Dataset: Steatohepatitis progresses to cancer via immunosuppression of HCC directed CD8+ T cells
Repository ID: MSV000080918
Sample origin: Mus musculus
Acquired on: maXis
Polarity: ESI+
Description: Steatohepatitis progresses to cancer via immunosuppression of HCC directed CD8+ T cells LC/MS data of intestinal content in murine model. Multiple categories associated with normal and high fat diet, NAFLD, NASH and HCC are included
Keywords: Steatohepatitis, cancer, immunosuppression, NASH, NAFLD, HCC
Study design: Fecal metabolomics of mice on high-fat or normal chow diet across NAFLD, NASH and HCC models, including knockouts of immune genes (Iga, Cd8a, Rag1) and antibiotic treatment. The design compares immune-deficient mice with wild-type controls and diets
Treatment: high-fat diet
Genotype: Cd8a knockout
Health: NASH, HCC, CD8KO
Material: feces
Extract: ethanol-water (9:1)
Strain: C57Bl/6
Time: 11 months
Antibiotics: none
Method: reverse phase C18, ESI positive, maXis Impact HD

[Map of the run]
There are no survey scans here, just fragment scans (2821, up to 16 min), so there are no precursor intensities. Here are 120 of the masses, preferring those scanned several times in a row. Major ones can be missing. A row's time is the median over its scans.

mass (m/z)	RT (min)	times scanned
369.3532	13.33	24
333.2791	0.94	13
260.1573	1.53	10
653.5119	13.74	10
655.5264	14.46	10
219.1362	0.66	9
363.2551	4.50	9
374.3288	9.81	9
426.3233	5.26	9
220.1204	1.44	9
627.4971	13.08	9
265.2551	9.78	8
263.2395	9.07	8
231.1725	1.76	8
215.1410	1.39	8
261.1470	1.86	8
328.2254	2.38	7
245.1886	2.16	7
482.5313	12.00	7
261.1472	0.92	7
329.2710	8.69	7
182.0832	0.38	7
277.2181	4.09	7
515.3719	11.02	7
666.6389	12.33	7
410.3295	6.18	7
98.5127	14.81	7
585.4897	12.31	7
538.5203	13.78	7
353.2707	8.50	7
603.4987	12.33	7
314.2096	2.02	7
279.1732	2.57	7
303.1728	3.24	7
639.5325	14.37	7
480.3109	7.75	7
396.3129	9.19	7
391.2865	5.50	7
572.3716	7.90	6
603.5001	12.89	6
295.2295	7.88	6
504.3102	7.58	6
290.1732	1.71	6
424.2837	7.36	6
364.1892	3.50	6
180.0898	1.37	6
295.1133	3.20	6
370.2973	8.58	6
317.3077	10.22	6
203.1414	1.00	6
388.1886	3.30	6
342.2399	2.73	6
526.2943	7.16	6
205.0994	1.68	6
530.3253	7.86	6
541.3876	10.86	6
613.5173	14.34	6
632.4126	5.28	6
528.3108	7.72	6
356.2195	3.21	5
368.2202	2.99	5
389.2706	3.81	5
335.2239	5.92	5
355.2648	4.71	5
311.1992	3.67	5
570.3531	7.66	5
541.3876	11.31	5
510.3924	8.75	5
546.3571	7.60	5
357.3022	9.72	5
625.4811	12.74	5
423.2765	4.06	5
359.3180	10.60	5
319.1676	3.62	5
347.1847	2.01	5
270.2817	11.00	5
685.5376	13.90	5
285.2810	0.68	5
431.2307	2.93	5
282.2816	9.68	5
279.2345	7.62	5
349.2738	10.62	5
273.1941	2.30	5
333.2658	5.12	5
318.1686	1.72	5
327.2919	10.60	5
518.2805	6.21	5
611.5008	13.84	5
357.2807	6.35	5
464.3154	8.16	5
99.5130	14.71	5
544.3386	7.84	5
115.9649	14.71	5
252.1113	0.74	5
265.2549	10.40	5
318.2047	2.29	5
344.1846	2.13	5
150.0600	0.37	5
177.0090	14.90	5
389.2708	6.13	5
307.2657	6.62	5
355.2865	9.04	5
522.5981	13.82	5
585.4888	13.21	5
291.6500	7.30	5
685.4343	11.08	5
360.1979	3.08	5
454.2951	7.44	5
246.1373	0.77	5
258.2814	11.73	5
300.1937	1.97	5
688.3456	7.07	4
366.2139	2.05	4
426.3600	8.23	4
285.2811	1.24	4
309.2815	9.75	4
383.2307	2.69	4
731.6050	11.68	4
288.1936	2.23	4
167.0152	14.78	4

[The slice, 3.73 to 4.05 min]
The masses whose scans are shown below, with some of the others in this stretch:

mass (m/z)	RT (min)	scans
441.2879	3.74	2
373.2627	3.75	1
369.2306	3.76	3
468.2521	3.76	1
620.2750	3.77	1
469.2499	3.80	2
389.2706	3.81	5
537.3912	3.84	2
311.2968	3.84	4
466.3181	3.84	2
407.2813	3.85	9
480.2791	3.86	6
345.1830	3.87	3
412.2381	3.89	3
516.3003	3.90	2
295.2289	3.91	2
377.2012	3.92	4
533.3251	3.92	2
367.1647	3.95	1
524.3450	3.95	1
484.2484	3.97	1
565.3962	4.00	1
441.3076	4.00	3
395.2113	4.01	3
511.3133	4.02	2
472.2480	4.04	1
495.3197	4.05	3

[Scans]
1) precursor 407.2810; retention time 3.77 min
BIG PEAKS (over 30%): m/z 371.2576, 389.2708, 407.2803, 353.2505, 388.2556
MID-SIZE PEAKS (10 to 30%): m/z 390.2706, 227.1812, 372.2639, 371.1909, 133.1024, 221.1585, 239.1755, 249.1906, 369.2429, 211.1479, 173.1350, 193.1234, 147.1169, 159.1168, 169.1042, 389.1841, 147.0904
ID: The ion is C24H39O5+.
Assigned peaks:
m/z 407.2803 C24H39O5+ (precursor)
m/z 389.2708 C24H37O4+ (H2O lost)
m/z 371.2576 C24H35O3+ (2 H2O lost)
m/z 353.2505 C24H33O2+ (3 H2O lost)
m/z 227.1812 C17H23+
m/z 211.1479 C16H19+
m/z 193.1234 C12H17O2+
m/z 173.1350 C13H17+
m/z 159.1168 C12H15+
m/z 147.1169 C11H15+
m/z 133.1024 C10H13+

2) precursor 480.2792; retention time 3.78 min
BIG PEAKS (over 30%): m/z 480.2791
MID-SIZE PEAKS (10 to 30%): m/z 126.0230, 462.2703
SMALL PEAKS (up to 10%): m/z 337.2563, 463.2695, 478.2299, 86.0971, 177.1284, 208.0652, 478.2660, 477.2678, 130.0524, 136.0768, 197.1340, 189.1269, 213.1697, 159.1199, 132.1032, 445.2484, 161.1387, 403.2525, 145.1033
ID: Ion formula probably C26H42NO5S+.
Assigned peaks:
m/z 480.2791 C26H42NO5S+ (precursor)
m/z 462.2703 C26H40NO4S+ (H2O lost)
m/z 445.2484 C26H37O4S+ (H2O + NH3 lost)
m/z 213.1697 C13H25S+
m/z 208.0652 C7H14NO4S+
m/z 197.1340 C15H17+
m/z 189.1269 C13H17O+
m/z 177.1284 C12H17O+
m/z 159.1199 C9H19S+
m/z 145.1033 C11H13+
m/z 136.0768 C8H10NO+
m/z 132.1032 C6H14NO2+
m/z 130.0524 C5H8NO3+
m/z 126.0230 C2H8NO3S+
m/z 86.0971 C5H12N+

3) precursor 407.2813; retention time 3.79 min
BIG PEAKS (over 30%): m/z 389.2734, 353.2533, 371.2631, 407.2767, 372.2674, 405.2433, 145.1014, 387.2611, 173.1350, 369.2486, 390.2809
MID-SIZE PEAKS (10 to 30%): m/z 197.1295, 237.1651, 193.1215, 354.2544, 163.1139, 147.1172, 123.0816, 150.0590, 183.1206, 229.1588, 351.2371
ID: Precursor loses H2O to 389.2734, 2 H2O to 371.2631.

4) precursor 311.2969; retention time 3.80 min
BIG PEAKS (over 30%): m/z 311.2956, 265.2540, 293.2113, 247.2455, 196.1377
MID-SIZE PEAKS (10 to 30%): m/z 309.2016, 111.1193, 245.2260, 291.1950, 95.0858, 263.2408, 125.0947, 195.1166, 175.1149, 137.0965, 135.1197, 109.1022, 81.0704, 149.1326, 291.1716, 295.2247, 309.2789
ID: Likely formula C20H38O2 ([M+H]+, ion C20H39O2+).
Assigned peaks:
m/z 311.2956 C20H39O2+ (precursor)
m/z 265.2540 C18H33O+ (C2H6O lost)
m/z 263.2408 C18H31O+
m/z 247.2455 C18H31+
m/z 245.2260 C18H29+
m/z 149.1326 C11H17+
m/z 137.0965 C9H13O+
m/z 111.1193 C8H15+
m/z 109.1022 C8H13+
m/z 95.0858 C7H11+
m/z 81.0704 C6H9+

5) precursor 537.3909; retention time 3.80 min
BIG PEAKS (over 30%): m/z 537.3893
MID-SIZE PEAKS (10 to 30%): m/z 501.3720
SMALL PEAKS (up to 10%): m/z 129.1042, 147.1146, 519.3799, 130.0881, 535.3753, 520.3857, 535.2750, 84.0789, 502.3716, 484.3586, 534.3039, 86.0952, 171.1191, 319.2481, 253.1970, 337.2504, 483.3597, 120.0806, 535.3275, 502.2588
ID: Likely formula C30H52N2O6 ([M+H]+, ion C30H53N2O6+). Likely class: Steroids and steroid derivatives.
Structure candidates for C30H52N2O6 [M+H]+, most likely first:
0.07 Lys-CA, CC(CCC(=O)NC(CCCCN)C(=O)O)C1CCC2C3C(O)CC4CC(O)CCC4(C)C3CC(O)C12C
0.05 CC(CCC(=O)NC(CCCCN)C(=O)O)C1C(O)CC2C3C(O)CC4CC(O)CCC4(C)C3CCC21C (in silico)
0.05 Lys-bMCA, CC(CCC(=O)NC(CCCCN)C(=O)O)C1CCC2C3C(O)C(O)C4CC(O)CCC4(C)C3CCC12C (in silico)
0.83 none of these
Assigned peaks:
m/z 537.3893 C30H53N2O6+ (precursor)
m/z 519.3799 C30H51N2O5+ (H2O lost)
m/z 501.3720 C30H49N2O4+ (2 H2O lost)
m/z 483.3597 C30H47N2O3+ (3 H2O lost)
m/z 337.2504 C19H33N2O3+
m/z 319.2481 C17H35O5+
m/z 253.1970 C19H25+
m/z 171.1191 C13H15+
m/z 147.1146 C6H15N2O2+
m/z 130.0881 C6H12NO2+
m/z 129.1042 C6H13N2O+
m/z 120.0806 C8H10N+
m/z 86.0952 C5H12N+

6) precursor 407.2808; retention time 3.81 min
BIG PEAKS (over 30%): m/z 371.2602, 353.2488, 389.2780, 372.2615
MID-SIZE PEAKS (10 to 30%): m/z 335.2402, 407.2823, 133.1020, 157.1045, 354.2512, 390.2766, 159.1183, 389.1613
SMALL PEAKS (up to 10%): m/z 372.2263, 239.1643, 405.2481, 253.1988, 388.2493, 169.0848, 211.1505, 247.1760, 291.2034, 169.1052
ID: The ion is C24H39O5+.
Assigned peaks:
m/z 407.2823 C24H39O5+ (precursor)
m/z 371.2602 C24H35O3+ (2 H2O lost)
m/z 353.2488 C24H33O2+ (3 H2O lost)
m/z 335.2402 C24H31O+
m/z 239.1643 C14H23O3+
m/z 211.1505 C16H19+
m/z 159.1183 C12H15+
m/z 133.1020 C10H13+

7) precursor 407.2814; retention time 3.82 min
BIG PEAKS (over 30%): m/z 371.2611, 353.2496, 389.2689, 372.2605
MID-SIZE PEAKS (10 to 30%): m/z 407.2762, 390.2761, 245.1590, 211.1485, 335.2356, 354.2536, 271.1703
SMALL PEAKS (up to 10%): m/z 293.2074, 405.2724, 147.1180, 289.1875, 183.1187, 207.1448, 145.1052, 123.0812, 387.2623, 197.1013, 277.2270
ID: The ion is C24H39O5+.
Assigned peaks:
m/z 389.2689 C24H37O4+ (H2O lost)
m/z 371.2611 C24H35O3+ (2 H2O lost)
m/z 353.2496 C24H33O2+ (3 H2O lost)
m/z 335.2356 C24H31O+
m/z 211.1485 C16H19+
m/z 183.1187 C14H15+
m/z 147.1180 C11H15+
m/z 123.0812 C8H11O+

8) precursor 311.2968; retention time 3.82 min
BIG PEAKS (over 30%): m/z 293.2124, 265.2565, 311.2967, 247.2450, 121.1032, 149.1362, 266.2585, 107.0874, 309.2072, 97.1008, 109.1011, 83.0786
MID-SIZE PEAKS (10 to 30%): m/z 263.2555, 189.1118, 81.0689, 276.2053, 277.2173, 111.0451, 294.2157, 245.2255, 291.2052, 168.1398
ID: Ion formula probably C20H39O2+.

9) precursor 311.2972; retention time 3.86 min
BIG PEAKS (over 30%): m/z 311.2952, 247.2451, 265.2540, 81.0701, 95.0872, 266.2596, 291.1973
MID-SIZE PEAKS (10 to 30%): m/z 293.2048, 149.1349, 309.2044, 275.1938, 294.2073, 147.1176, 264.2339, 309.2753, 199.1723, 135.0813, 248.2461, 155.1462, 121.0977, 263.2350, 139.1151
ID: Likely formula C20H38O2 ([M+H]+, ion C20H39O2+).
Assigned peaks:
m/z 311.2952 C20H39O2+ (precursor)
m/z 265.2540 C18H33O+ (C2H6O lost)
m/z 247.2451 C18H31+
m/z 199.1723 C12H23O2+
m/z 149.1349 C11H17+
m/z 147.1176 C11H15+
m/z 95.0872 C7H11+
m/z 81.0701 C6H9+

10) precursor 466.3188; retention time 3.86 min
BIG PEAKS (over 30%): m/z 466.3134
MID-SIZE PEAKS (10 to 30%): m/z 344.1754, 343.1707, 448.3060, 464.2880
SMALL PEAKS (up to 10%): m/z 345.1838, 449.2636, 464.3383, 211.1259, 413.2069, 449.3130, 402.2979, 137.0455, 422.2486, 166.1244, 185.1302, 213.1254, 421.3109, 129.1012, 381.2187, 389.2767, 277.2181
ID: Ion formula probably C26H44NO6+. Another ion of the same compound would help confirm this.

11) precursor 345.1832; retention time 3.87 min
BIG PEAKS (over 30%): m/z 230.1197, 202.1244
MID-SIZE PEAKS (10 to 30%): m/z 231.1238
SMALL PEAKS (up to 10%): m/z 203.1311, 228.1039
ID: Likely formula C19H24N2O4 ([M+H]+, ion C19H25N2O4+).
Structure candidates for C19H24N2O4 [M+H]+, most likely first:
0.16 CC(C)C(NC(=O)C=Cc1ccccc1)C(=O)N1CCCC1C(=O)O
0.07 O=C(O)C1CCCN1C(=O)C1CCCN1C(=O)CCc1ccccc1 (in silico)
0.77 none of these
Assigned peaks:
m/z 230.1197 C14H16NO2+
m/z 228.1039 C14H14NO2+
m/z 202.1244 C13H16NO+

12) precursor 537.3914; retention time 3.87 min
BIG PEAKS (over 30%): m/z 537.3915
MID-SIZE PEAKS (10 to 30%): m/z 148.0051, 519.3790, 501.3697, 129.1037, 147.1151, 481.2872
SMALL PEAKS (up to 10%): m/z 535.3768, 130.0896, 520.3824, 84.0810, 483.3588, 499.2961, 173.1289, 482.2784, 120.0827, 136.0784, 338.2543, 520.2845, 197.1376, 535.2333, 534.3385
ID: The ion is C30H53N2O6+. Likely class: Steroids and steroid derivatives.
Structure candidates for C30H52N2O6 [M+H]+, most likely first:
0.05 Lys-bMCA, CC(CCC(=O)NC(CCCCN)C(=O)O)C1CCC2C3C(O)C(O)C4CC(O)CCC4(C)C3CCC12C (in silico)
0.03 CC(CCC(=O)NCCCCC(N)C(=O)O)C1CCC2C3C(O)C(O)C4CC(O)CCC4(C)C3CCC12C (in silico)
0.03 Lys-CA, CC(CCC(=O)NC(CCCCN)C(=O)O)C1CCC2C3C(O)CC4CC(O)CCC4(C)C3CC(O)C12C
0.89 none of these
Assigned peaks:
m/z 537.3915 C30H53N2O6+ (precursor)
m/z 519.3790 C30H51N2O5+ (H2O lost)
m/z 501.3697 C30H49N2O4+ (2 H2O lost)
m/z 483.3588 C30H47N2O3+ (3 H2O lost)
m/z 338.2543 C16H36NO6+
m/z 173.1289 C8H17N2O2+
m/z 147.1151 C6H15N2O2+
m/z 129.1037 C6H13N2O+
m/z 120.0827 C8H10N+
m/z 84.0810 C5H10N+

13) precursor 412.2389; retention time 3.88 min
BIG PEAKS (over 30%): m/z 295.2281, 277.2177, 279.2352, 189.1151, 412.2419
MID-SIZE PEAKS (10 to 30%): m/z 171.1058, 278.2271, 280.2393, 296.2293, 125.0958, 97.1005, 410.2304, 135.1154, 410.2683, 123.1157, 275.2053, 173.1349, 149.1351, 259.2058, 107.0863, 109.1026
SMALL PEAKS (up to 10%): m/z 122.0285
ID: Fragments with one fitting formula: 149.1351 C11H17+, 109.1026 C8H13+, 97.1005 C7H13+.

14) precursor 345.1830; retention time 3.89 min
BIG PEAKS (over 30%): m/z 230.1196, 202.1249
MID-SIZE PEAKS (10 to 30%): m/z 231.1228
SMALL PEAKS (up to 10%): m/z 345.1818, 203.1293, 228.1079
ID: Likely formula C19H24N2O4 ([M+H]+, ion C19H25N2O4+).
Structure candidates for C19H24N2O4 [M+H]+, most likely first:
0.16 CC(C)C(NC(=O)C=Cc1ccccc1)C(=O)N1CCCC1C(=O)O
0.07 O=C(O)C1CCCN1C(=O)C1CCCN1C(=O)CCc1ccccc1 (in silico)
0.77 none of these
Assigned peaks:
m/z 345.1818 C19H25N2O4+ (precursor)
m/z 230.1196 C14H16NO2+
m/z 202.1249 C13H16NO+

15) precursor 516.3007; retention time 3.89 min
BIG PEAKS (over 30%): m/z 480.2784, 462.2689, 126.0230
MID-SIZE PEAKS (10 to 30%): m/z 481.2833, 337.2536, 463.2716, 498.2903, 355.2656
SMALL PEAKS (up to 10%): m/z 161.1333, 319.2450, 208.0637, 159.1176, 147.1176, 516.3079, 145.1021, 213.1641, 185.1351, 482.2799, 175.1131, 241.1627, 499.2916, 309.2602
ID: [M+H]+ of C26H45NO7S. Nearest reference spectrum taurohyocholic acid, CC(CCC(=O)NCCS(=O)(=O)O)C1CCC2C3C(O)C(O)C4CC(O)CCC4(C)C3CCC12C; the fit is partial, so an isomer is as likely. The isomer Taurocholic acid (CC(CCC(O)=NCCS(=O)(=O)O)C1CCC2C3C(O)CC4CC(O)CCC4(C)C3CC(O)C12C) fits about as well.
Assigned peaks:
m/z 516.3079 C26H46NO7S+ (precursor)
m/z 480.2784 C26H42NO5S+ (2 H2O lost)
m/z 462.2689 C26H40NO4S+ (3 H2O lost)
m/z 337.2536 C24H33O+
m/z 213.1641 C16H21+
m/z 175.1131 C12H15O+
m/z 161.1333 C12H17+
m/z 159.1176 C12H15+
m/z 147.1176 C11H15+
m/z 145.1021 C11H13+
m/z 126.0230 C2H8NO3S+

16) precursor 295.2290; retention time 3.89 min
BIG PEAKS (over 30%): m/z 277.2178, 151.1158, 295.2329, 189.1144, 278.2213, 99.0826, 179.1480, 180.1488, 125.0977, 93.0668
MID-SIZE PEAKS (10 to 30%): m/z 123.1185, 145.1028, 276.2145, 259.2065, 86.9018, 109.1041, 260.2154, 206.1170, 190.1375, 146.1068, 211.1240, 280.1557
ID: Ion formula probably C18H31O3+. Much of the strong signal is not assigned to this ion.

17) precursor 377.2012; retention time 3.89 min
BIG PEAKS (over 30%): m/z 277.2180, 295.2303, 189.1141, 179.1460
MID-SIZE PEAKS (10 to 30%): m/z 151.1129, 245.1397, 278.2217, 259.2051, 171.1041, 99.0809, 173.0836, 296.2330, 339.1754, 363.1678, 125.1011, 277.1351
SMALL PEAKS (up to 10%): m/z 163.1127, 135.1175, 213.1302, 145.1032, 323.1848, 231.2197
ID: No annotation.

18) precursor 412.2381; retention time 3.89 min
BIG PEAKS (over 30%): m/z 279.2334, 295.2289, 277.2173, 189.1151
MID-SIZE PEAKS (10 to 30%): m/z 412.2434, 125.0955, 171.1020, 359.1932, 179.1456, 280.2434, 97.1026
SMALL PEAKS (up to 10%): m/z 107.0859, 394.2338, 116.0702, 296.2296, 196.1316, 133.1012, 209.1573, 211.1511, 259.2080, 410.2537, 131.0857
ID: Fragments with one fitting formula: 116.0702 C5H10NO2+, 97.1026 C7H13+.

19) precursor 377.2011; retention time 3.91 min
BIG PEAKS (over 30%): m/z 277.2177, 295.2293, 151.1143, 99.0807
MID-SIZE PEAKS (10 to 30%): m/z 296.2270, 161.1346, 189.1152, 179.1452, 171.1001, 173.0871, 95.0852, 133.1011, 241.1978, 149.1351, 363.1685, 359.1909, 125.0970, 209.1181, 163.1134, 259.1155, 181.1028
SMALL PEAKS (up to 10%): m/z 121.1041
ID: Precursor loses H2O to 359.1909. Fragments with one fitting formula: 151.1143 C10H15O+, 149.1351 C11H17+. Formula candidates: C19H29N4O2S+, score 0.23.

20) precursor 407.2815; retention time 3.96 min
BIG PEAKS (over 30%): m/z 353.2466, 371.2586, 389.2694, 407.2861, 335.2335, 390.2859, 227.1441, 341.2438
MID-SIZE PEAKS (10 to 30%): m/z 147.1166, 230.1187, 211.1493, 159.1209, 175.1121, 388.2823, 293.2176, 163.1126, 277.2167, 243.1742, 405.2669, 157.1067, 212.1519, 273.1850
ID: The ion is C24H39O5+.
Assigned peaks:
m/z 407.2861 C24H39O5+ (precursor)
m/z 389.2694 C24H37O4+ (H2O lost)
m/z 371.2586 C24H35O3+ (2 H2O lost)
m/z 353.2466 C24H33O2+ (3 H2O lost)
m/z 277.2167 C18H29O2+
m/z 273.1850 C18H25O2+
m/z 243.1742 C17H23O+
m/z 211.1493 C16H19+
m/z 175.1121 C12H15O+
m/z 163.1126 C11H15O+
m/z 147.1166 C11H15+

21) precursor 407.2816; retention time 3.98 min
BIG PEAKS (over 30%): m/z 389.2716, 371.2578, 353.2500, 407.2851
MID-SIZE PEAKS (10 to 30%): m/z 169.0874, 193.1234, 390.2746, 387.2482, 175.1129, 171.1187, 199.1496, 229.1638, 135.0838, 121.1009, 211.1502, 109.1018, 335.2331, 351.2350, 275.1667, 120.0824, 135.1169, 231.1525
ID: The ion is best explained as C24H39O5+.
Assigned peaks:
m/z 407.2851 C24H39O5+ (precursor)
m/z 389.2716 C24H37O4+ (H2O lost)
m/z 371.2578 C24H35O3+ (2 H2O lost)
m/z 353.2500 C24H33O2+ (3 H2O lost)
m/z 275.1667 C17H23O3+
m/z 211.1502 C16H19+
m/z 199.1496 C15H19+
m/z 193.1234 C12H17O2+
m/z 175.1129 C12H15O+
m/z 171.1187 C13H15+
m/z 169.0874 C9H13O3+
m/z 135.1169 C10H15+
m/z 121.1009 C9H13+
m/z 109.1018 C8H13+

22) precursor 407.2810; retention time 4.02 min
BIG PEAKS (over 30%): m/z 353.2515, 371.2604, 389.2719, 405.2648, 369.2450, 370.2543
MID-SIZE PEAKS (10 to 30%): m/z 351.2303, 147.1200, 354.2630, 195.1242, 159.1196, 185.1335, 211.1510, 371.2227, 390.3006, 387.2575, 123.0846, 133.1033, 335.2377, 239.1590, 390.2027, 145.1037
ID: The ion is C24H39O5+.
Assigned peaks:
m/z 389.2719 C24H37O4+ (H2O lost)
m/z 371.2604 C24H35O3+ (2 H2O lost)
m/z 353.2515 C24H33O2+ (3 H2O lost)
m/z 335.2377 C24H31O+
m/z 211.1510 C16H19+
m/z 195.1242 C8H19O5+
m/z 185.1335 C14H17+
m/z 145.1037 C11H13+
m/z 133.1033 C10H13+

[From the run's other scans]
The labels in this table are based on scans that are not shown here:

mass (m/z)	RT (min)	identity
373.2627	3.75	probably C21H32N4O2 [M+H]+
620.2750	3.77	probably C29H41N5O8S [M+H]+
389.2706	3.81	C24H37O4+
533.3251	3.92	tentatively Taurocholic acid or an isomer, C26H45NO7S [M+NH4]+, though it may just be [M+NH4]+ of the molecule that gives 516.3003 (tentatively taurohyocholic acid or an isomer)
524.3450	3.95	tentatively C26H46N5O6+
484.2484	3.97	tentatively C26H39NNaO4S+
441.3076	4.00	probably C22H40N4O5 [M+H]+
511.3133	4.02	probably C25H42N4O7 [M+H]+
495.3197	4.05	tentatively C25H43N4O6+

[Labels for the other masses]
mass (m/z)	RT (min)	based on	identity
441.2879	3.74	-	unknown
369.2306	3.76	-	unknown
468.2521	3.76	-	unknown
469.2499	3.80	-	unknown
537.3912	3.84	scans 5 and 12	probably C30H52N2O6 [M+H]+
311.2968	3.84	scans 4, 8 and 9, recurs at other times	probably C20H38O2 [M+H]+ (perhaps background, or a peak's tail)
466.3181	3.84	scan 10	tentatively C26H44NO6+
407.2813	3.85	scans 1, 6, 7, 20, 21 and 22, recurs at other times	C24H39O5+ (perhaps background, or a peak's tail)
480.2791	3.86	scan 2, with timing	probably [M+H-2H2O]+ of the molecule that gives 516.3003 (tentatively taurohyocholic acid or an isomer)
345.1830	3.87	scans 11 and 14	probably C19H24N2O4 [M+H]+
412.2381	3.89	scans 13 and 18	unknown
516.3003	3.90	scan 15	tentatively taurohyocholic acid or an isomer, C26H45NO7S [M+H]+
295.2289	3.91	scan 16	tentatively C18H31O3+ (the spectrum may be mixed)
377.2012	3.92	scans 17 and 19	unknown
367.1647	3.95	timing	probably [M+Na]+ of the molecule that gives 345.1830 (C19H24N2O4)
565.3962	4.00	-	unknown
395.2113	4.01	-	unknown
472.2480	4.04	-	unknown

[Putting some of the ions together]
- At 3.87 min, 2 masses probably come from one molecule, C19H24N2O4: 345.1830 [M+H]+ and 367.1647 [M+Na]+.
- At 3.90 min, 2 masses probably come from one molecule, tentatively taurohyocholic acid or an isomer (C26H45NO7S): 516.3003 [M+H]+ and 480.2791 [M+H-2H2O]+.